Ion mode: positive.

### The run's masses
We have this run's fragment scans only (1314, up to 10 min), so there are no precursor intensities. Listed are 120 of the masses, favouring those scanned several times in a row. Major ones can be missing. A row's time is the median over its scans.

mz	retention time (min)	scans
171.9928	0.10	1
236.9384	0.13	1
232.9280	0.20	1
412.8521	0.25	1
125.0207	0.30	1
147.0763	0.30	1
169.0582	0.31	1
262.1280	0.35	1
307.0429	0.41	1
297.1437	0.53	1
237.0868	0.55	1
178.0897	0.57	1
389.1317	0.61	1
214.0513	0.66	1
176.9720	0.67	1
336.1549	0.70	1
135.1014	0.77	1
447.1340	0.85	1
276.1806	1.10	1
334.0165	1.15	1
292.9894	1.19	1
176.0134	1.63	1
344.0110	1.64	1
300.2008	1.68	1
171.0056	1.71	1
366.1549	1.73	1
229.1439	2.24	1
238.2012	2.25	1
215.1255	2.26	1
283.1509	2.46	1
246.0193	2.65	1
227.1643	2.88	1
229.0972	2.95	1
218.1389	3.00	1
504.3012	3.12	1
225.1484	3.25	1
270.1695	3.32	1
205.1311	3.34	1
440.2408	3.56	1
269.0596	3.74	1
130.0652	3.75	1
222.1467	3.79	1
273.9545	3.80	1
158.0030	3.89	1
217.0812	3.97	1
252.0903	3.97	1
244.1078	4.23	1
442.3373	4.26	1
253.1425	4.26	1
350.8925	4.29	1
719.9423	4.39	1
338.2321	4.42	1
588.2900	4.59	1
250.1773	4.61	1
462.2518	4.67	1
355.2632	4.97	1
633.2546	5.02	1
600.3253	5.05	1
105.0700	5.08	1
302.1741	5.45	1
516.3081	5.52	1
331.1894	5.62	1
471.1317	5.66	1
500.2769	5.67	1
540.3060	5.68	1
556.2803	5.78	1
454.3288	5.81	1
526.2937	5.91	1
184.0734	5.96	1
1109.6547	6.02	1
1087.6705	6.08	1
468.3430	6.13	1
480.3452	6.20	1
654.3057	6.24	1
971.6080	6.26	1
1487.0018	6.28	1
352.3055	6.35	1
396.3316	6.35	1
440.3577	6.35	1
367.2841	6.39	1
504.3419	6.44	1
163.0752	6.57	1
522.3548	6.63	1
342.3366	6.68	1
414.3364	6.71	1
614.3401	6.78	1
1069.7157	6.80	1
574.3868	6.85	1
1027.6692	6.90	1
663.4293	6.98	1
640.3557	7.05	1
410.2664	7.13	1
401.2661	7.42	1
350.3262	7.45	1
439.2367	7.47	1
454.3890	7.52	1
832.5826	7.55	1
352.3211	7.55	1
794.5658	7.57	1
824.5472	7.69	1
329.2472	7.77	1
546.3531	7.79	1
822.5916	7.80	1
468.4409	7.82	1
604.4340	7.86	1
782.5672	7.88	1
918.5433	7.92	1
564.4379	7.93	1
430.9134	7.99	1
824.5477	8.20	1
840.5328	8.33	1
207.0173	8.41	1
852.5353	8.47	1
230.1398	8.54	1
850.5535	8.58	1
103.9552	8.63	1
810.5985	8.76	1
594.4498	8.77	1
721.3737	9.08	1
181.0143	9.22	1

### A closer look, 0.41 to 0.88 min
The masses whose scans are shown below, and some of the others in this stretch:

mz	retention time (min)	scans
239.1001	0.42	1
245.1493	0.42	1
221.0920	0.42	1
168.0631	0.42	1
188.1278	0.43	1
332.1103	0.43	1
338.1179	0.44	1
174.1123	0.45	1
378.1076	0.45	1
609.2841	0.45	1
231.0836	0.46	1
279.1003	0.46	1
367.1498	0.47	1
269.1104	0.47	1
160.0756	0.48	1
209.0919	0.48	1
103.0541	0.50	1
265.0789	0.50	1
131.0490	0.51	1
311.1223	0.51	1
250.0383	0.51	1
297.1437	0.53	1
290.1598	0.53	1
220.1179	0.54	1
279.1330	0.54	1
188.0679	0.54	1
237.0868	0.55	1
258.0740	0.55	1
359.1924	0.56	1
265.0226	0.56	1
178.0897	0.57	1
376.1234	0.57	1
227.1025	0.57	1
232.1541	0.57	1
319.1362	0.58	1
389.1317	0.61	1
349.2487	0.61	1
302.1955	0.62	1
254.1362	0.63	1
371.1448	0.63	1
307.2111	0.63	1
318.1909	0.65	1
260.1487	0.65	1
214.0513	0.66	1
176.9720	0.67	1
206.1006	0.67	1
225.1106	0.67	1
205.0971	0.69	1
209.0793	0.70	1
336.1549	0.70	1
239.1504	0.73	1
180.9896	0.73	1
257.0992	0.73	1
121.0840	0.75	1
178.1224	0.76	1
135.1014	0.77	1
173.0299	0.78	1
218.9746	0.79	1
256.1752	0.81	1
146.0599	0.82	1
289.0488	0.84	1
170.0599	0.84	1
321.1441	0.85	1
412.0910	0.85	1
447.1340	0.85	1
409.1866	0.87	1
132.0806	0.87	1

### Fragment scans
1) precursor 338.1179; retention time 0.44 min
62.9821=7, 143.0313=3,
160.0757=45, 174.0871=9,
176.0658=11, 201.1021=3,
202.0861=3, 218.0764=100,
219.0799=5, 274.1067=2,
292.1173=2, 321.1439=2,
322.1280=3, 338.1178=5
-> Losses from the precursor: C6H10O5 to 176.0658. Low-mass fragments fit 174.0871 C6H12N3O3+.

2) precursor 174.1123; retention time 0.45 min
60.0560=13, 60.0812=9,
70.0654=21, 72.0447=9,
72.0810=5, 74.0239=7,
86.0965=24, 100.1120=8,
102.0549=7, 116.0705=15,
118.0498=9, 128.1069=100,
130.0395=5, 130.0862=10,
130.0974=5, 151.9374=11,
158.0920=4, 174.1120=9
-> Losses from the precursor: CH2O2 to 128.1069. Peaks explained: 128.1069 C7H14NO+, 86.0965 C5H12N+, 70.0654 C4H8N+. Tentatively CC(=O)CC(C)NC(C)C(=O)O (C8H15NO3, [M+H]+). (p = 0.55).
Ranked candidates for C8H15NO3 [M+H]+:
- CC(=O)CC(C)NC(C)C(=O)O (0.55)
- N-acetyl-l-leucine, CC(=O)NC(CC(C)C)C(=O)O (0.07)
- other (0.38)

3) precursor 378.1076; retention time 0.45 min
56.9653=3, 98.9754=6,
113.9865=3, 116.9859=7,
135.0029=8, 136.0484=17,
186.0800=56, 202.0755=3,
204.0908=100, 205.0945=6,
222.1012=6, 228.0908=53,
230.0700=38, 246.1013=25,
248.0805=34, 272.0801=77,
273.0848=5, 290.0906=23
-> Ranked ion formulas (unconfirmed): C11H26NO9P2+, score 0.75.

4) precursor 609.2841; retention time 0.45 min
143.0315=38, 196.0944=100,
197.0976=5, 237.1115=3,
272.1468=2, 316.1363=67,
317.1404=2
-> Fragment formulas: 316.1363 C12H23NNaO7+, 196.0944 C8H15NNaO3+, 143.0315 C4H8NaO4+. Ion formula probably C24H46N2NaO14+. (p = 0.73) Class: Carboxylic acids and derivatives.

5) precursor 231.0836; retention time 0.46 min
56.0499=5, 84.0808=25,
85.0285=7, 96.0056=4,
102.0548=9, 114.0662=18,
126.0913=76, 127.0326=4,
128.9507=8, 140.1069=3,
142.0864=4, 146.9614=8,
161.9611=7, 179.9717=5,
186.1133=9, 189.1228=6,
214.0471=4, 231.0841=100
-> Low-mass fragments fit 126.0913 C7H12NO+, 114.0662 C4H8N3O+, 102.0548 C4H8NO2+, 84.0808 C5H10N+. Often a marker: 84.0808 (lysine or pipecolate immonium); isomers are possible.

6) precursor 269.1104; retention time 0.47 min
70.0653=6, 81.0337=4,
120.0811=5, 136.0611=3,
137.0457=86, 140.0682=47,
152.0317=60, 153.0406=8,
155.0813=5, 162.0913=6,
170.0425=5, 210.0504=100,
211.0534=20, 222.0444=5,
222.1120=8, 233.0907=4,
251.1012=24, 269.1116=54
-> Losses from the precursor: H2O to 251.1012, C5H7NO3 to 140.0682. Assigned ions: 152.0317 C5H7NNaO3+, 140.0682 C5H11NNaO2+. C10H18N2NaO5+; most likely C10H18N2O5 as [M+Na]+. No structure assigned. (p = 0.72) Class: Carboxylic acids and derivatives.

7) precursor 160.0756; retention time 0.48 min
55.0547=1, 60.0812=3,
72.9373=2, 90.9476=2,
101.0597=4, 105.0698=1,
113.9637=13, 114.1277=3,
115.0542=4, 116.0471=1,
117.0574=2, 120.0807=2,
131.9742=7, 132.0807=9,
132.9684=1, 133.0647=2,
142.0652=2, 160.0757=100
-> Losses from the precursor: H2O to 142.0652, HCN to 133.0647, CO to 132.0807, CH3NO to 115.0542. Fragments: 132.0807 C9H10N+, 115.0542 C9H7+. Ion formula C10H10NO+; adduct and structure open.

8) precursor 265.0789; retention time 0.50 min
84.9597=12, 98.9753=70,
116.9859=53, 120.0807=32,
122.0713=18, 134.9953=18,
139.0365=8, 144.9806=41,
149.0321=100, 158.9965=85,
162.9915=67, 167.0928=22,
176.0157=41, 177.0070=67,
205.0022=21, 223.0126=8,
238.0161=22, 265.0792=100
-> Fragment formulas: 149.0321 C5H6N2NaO2+, 120.0807 C8H10N+. [M+Na]+ of C10H14N2O5, probably Thymidine, Cc1cn(C2CC(O)C(CO)O2)c(=O)[nH]c1=O.

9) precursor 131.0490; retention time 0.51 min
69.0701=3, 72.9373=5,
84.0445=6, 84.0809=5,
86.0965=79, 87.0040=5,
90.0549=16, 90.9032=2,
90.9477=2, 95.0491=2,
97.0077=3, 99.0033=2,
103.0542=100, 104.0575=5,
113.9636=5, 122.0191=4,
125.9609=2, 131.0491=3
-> Losses from the precursor: CO to 103.0542. Low-mass fragments fit 103.0542 C8H7+.

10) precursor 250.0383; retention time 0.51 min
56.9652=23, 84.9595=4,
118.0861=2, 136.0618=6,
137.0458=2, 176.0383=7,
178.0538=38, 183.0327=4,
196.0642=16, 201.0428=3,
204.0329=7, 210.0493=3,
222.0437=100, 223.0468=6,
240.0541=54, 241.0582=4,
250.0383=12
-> Reads as calcium adduct ion (CaC10H12NO4+). (p = 0.94)

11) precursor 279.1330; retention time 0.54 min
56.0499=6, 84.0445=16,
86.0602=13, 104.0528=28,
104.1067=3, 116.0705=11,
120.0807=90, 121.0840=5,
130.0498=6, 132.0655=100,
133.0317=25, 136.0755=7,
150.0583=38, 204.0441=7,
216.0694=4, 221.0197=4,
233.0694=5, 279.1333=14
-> Assigned ions: 132.0655 C5H10NO3+, 120.0807 C8H10N+, 86.0602 C4H8NO+, 84.0445 C4H6NO+. Likely NC(Cc1ccccc1)C(=O)N1CC(O)CC1C(=O)O or a close isomer (C14H18N2O4, [M+H]+). (p = 0.76) Class: Carboxylic acids and derivatives.

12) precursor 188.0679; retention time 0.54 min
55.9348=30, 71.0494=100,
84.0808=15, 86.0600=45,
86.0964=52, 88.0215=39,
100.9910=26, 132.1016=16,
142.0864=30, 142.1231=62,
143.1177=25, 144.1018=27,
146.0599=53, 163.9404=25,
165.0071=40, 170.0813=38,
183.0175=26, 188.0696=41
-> Ion formula C9H11NNaO2+; adduct and structure open. This ion alone may not settle the call. Much of the strong signal is not assigned to this ion.

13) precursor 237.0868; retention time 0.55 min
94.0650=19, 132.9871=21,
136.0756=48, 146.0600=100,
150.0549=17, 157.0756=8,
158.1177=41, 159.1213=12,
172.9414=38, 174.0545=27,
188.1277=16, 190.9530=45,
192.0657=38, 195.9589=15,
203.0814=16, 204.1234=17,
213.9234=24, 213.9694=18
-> Losses from the precursor: CH3NO to 192.0657. Peaks explained: 192.0657 C10H10NO3+, 146.0600 C9H8NO+, 136.0756 C8H10NO+. Tentatively Formylkynurenine, NC(CC(=O)c1ccccc1NC=O)C(=O)O (C11H12N2O4, [M+H]+).

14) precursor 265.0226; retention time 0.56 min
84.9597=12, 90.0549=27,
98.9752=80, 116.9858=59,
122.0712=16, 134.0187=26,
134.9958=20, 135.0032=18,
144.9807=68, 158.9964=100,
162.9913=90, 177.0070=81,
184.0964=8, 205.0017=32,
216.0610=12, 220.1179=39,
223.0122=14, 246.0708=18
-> Reads as calcium adduct ion (CaC7H13O8+). (p = 0.92)

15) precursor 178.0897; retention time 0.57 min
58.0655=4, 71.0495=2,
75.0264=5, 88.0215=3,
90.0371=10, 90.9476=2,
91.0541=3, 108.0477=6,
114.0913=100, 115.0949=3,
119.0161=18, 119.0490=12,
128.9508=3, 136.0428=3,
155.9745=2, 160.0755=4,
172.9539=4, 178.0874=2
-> Losses from the precursor: C3H9N to 119.0161. Fragments: 119.0161 C4H7O2S+, 114.0913 C6H12NO+, 108.0477 C3H10NOS+, 90.0371 C3H8NS+. Ion formula probably C7H16NO2S+. (p = 0.69)

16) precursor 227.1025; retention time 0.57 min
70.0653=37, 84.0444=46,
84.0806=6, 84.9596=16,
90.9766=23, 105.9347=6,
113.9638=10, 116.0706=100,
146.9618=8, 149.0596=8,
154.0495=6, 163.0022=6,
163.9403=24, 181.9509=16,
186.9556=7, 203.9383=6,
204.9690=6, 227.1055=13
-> Assigned product ions: 116.0706 C5H10NO2+, 84.0444 C4H6NO+, 70.0653 C4H8N+. [M+H]+ of C10H14N2O4; a weak lead is PyroGlu-Pro, O=C1CCC(C(=O)N2CCCC2C(=O)O)N1 or something close to it. (p = 0.52). Class: Carboxylic acids and derivatives.
Ranked candidates:
- PyroGlu-Pro, O=C1CCC(C(=O)N2CCCC2C(=O)O)N1 as [M+H]+ (0.14)
- CC1=NC(C(=O)N2CCCC2C(=O)O)CO1 as [M+H]+ (0.05)
- Glu-Pro, NC(CCC(=O)O)C(=O)N1CCCC1C(=O)O as [M+H-H2O]+ (0.05)
- other (0.76)

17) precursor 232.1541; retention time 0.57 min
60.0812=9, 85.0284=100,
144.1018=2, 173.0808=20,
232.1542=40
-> Assigned ions: 173.0808 C8H13O4+, 85.0284 C4H5O2+, 60.0812 C3H10N+. Fragments are those of a acylcarnitine. Mass fits CAR 4:0, C11H21NO4, as [M+H]+. Branching and the place of the chain on the backbone are not determined.

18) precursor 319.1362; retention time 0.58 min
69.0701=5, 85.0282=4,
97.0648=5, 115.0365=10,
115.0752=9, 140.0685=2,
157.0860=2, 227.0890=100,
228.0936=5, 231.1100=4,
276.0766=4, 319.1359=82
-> Peaks explained: 227.0890 C9H16NaO5+, 115.0752 C6H11O2+, 115.0365 C3H8NaO3+, 97.0648 C6H9O+, 85.0282 C4H5O2+, 69.0701 C5H9+. C12H24NaO8+; most likely C12H24O8 as [M+Na]+. No structure assigned. (p = 0.73)

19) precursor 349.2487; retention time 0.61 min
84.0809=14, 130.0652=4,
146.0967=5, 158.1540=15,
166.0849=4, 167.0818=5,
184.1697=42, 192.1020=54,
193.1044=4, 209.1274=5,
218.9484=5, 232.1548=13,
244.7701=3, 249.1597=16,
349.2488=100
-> Assigned product ions: 192.1020 C11H14NO2+, 184.1697 C11H22NO+. C20H33N2O3+; most likely C20H32N2O3 as [M+H]+. No structure assigned. (p = 0.85).
Ranked candidates for C20H32N2O3 [M+H]+:
- CC1(C)CC(O)CC(C)(C)N1CCNC(Cc1ccccc1)C(=O)O (in silico) (0.22)
- other (0.78)

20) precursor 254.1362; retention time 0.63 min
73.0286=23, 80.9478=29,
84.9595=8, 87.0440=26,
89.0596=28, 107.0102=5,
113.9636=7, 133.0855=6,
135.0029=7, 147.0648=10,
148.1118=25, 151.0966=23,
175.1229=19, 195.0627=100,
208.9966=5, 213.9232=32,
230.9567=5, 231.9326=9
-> Appears at about the same time as scan 17, and the two masses fit one molecule, C11H21NO4, as [M+H]+ there and [M+Na]+ here. So this ion is probably C11H21NNaO4+.

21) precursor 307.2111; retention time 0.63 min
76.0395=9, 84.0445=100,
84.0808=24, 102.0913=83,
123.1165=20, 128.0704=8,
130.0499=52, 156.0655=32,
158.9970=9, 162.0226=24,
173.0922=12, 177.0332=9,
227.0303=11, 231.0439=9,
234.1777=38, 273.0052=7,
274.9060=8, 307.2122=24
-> Low-mass fragments fit 128.0704 C6H10NO2+, 102.0913 C5H12NO+, 84.0808 C5H10N+, 84.0445 C4H6NO+, 76.0395 C2H6NO2+. Often a marker: 84.0808 (lysine or pipecolate immonium), 84.0445 (glutamate or glutamine fragment); isomers are possible.

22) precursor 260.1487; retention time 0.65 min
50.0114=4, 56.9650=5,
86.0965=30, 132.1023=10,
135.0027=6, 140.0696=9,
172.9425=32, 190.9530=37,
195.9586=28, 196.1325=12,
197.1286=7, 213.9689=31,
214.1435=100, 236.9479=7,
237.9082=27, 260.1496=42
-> Losses from the precursor: CH2O2 to 214.1435, CH2O2 + H2O to 196.1325. Fragments: 214.1435 C11H20NO3+, 196.1325 C11H18NO2+, 86.0965 C5H12N+. C12H22NO5+; most likely C12H21NO5 as [M+H]+. No structure assigned.

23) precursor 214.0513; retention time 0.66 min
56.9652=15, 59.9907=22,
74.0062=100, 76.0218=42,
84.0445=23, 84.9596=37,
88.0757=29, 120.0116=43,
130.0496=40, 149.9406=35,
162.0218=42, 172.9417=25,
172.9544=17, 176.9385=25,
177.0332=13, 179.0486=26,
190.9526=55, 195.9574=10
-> Low-mass fragments fit 130.0496 C5H8NO3+, 88.0757 C4H10NO+.

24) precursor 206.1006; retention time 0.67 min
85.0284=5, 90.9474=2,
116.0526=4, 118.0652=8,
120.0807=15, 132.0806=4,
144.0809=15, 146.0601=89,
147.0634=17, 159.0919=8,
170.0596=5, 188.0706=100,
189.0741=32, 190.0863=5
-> [M+H]+ of C11H12N2O2, probably Tryptophan, NC(Cc1c[nH]c2ccccc12)C(=O)O. (p = 0.79) Class: Indoles and derivatives. The selected precursor is its M+1 isotope peak.

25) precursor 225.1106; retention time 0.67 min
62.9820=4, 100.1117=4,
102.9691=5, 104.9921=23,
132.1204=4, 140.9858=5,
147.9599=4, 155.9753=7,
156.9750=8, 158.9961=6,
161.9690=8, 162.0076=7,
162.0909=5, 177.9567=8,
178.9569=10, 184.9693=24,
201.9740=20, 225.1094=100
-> Unassigned.

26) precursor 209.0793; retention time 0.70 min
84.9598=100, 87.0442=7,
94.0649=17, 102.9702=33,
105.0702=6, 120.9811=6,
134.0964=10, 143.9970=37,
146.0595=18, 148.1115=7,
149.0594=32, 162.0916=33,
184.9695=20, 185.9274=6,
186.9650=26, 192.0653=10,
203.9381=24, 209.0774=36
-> Losses from the precursor: C2H4O2 to 149.0594. Low-mass fragments fit 105.0702 C8H9+, 87.0442 C4H7O2+.

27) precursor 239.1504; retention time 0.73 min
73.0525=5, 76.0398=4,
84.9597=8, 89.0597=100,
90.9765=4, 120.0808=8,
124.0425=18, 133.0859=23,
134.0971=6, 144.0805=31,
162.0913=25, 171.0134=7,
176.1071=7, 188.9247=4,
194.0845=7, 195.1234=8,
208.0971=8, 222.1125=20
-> Low-mass fragments fit 144.0805 C10H10N+, 133.0859 C6H13O3+, 120.0808 C8H10N+, 89.0597 C4H9O2+. Often a marker: 133.0859 (polyethylene glycol unit), 89.0597 (polyethylene glycol unit); isomers are possible.

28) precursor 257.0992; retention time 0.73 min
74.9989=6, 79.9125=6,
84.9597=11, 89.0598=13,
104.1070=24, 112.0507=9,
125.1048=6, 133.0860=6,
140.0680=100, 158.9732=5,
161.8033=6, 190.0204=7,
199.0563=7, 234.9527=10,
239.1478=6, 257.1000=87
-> Low-mass fragments fit 133.0860 C6H13O3+, 112.0507 C4H6N3O+, 104.1070 C5H14NO+, 89.0598 C4H9O2+. Often a marker: 104.1070 (choline); isomers are possible.

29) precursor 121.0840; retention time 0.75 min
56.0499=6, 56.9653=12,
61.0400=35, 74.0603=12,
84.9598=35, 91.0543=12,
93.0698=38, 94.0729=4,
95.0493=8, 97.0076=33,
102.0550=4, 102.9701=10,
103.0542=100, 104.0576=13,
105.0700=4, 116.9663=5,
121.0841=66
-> Low-mass fragments fit 74.0603 C3H8NO+.

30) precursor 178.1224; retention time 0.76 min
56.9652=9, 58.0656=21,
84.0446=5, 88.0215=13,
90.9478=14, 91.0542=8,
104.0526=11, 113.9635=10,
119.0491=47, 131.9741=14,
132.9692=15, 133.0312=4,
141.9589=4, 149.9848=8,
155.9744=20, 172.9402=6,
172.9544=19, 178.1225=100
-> Losses from the precursor: C3H9N to 119.0491. Assigned product ions: 119.0491 C8H7O+, 91.0542 C7H7+, 84.0446 C4H6NO+, 58.0656 C3H8N+. Ion formula C11H16NO+; adduct and structure open.

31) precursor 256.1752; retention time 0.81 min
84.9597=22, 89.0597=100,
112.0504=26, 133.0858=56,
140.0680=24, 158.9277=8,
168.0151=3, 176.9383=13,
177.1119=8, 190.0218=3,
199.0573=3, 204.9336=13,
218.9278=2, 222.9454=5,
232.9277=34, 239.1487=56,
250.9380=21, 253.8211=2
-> Losses from the precursor: NH3 to 239.1487. Assigned ions: 239.1487 C10H23O6+, 133.0858 C6H13O3+, 89.0597 C4H9O2+. [M+NH4]+ of C10H22O6, probably pentaethylene glycol, OCCOCCOCCOCCOCCO. (p = 0.82). Class: Organooxygen compounds.
Ranked candidates for C10H22O6 [M+NH4]+:
- pentaethylene glycol, OCCOCCOCCOCCOCCO (0.82)
- other (0.18)

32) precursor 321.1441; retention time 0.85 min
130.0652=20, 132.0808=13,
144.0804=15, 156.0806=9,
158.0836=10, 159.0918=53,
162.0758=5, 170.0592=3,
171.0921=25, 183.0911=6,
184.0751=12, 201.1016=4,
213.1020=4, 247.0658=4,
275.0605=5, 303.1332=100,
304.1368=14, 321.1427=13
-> Losses from the precursor: H2O to 303.1332, C6H10O5 to 159.0918. Ion formula probably C16H21N2O5+. This scan alone may not settle the call. (p = 0.85)

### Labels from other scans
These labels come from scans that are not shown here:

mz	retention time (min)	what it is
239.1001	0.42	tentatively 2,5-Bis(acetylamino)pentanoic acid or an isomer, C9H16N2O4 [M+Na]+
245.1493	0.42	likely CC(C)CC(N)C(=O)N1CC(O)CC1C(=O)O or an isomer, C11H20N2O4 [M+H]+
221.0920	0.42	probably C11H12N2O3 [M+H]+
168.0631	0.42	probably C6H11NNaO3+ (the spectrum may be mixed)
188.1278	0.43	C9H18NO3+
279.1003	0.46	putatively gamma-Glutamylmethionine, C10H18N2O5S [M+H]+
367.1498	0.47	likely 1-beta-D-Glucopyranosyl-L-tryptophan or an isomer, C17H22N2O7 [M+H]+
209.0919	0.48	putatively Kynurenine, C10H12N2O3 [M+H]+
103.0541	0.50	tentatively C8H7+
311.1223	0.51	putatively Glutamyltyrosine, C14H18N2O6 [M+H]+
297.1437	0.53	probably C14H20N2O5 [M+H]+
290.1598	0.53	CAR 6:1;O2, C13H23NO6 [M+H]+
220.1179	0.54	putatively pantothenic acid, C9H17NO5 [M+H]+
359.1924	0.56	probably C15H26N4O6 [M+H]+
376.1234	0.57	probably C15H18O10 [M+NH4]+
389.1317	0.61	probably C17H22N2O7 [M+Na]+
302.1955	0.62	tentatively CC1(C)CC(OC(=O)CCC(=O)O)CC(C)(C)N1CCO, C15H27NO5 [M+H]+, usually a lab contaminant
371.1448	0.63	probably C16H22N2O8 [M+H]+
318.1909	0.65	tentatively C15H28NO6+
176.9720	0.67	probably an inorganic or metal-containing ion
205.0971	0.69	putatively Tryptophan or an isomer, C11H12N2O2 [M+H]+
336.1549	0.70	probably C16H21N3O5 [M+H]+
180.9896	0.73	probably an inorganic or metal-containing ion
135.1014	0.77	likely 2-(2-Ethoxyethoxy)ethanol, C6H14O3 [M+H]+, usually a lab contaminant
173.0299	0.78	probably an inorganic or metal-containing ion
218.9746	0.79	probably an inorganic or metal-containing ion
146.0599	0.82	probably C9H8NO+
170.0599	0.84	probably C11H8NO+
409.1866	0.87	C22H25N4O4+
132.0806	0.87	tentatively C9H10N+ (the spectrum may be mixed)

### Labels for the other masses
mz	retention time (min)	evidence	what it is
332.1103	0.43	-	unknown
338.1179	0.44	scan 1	unknown
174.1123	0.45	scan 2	tentatively CC(=O)CC(C)NC(C)C(=O)O, C8H15NO3 [M+H]+
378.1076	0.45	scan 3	unknown
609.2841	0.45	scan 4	tentatively C24H46N2NaO14+
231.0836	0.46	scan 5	unknown
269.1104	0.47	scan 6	probably C10H18N2O5 [M+Na]+
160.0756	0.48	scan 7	probably C10H10NO+
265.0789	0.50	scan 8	likely Thymidine, C10H14N2O5 [M+Na]+
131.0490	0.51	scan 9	unknown
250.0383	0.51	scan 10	probably a calcium adduct ion
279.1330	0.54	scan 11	likely NC(Cc1ccccc1)C(=O)N1CC(O)CC1C(=O)O or an isomer, C14H18N2O4 [M+H]+
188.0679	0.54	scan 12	probably C9H11NNaO2+ (the spectrum may be mixed)
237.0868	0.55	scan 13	tentatively Formylkynurenine, C11H12N2O4 [M+H]+
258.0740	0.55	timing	probably [M+K]+ of the molecule that gives 220.1179 (putatively pantothenic acid)
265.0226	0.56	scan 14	probably a calcium adduct ion
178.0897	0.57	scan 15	tentatively C7H16NO2S+
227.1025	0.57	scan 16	tentatively PyroGlu-Pro or an isomer, C10H14N2O4 [M+H]+
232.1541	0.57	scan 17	CAR 4:0, C11H21NO4 [M+H]+
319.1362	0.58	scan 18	probably C12H24O8 [M+Na]+
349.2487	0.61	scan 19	probably C20H32N2O3 [M+H]+
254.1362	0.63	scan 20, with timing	probably [M+Na]+ of the molecule that gives 232.1541 (CAR 4:0)
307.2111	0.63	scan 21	unknown
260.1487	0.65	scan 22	probably C12H21NO5 [M+H]+
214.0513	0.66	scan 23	unknown
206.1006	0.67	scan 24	perhaps an isotope peak of C11H13N2O2+
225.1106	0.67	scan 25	unknown
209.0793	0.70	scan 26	unknown
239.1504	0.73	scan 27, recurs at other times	unknown (perhaps background, or a peak's tail)
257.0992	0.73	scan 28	unknown
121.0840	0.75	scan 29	unknown
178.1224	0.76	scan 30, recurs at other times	probably C11H16NO+ (perhaps background, or a peak's tail)
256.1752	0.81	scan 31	likely pentaethylene glycol, C10H22O6 [M+NH4]+, usually a lab contaminant
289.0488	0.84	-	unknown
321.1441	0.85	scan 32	tentatively C16H21N2O5+
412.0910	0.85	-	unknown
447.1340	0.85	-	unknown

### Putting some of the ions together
- At 0.54 min, 2 masses probably come from one molecule, putatively pantothenic acid (C9H17NO5): 220.1179 [M+H]+ and 258.0740 [M+K]+.
- At 0.57 min, 2 masses probably come from one molecule, CAR 4:0 (C11H21NO4): 232.1541 [M+H]+ and 254.1362 [M+Na]+.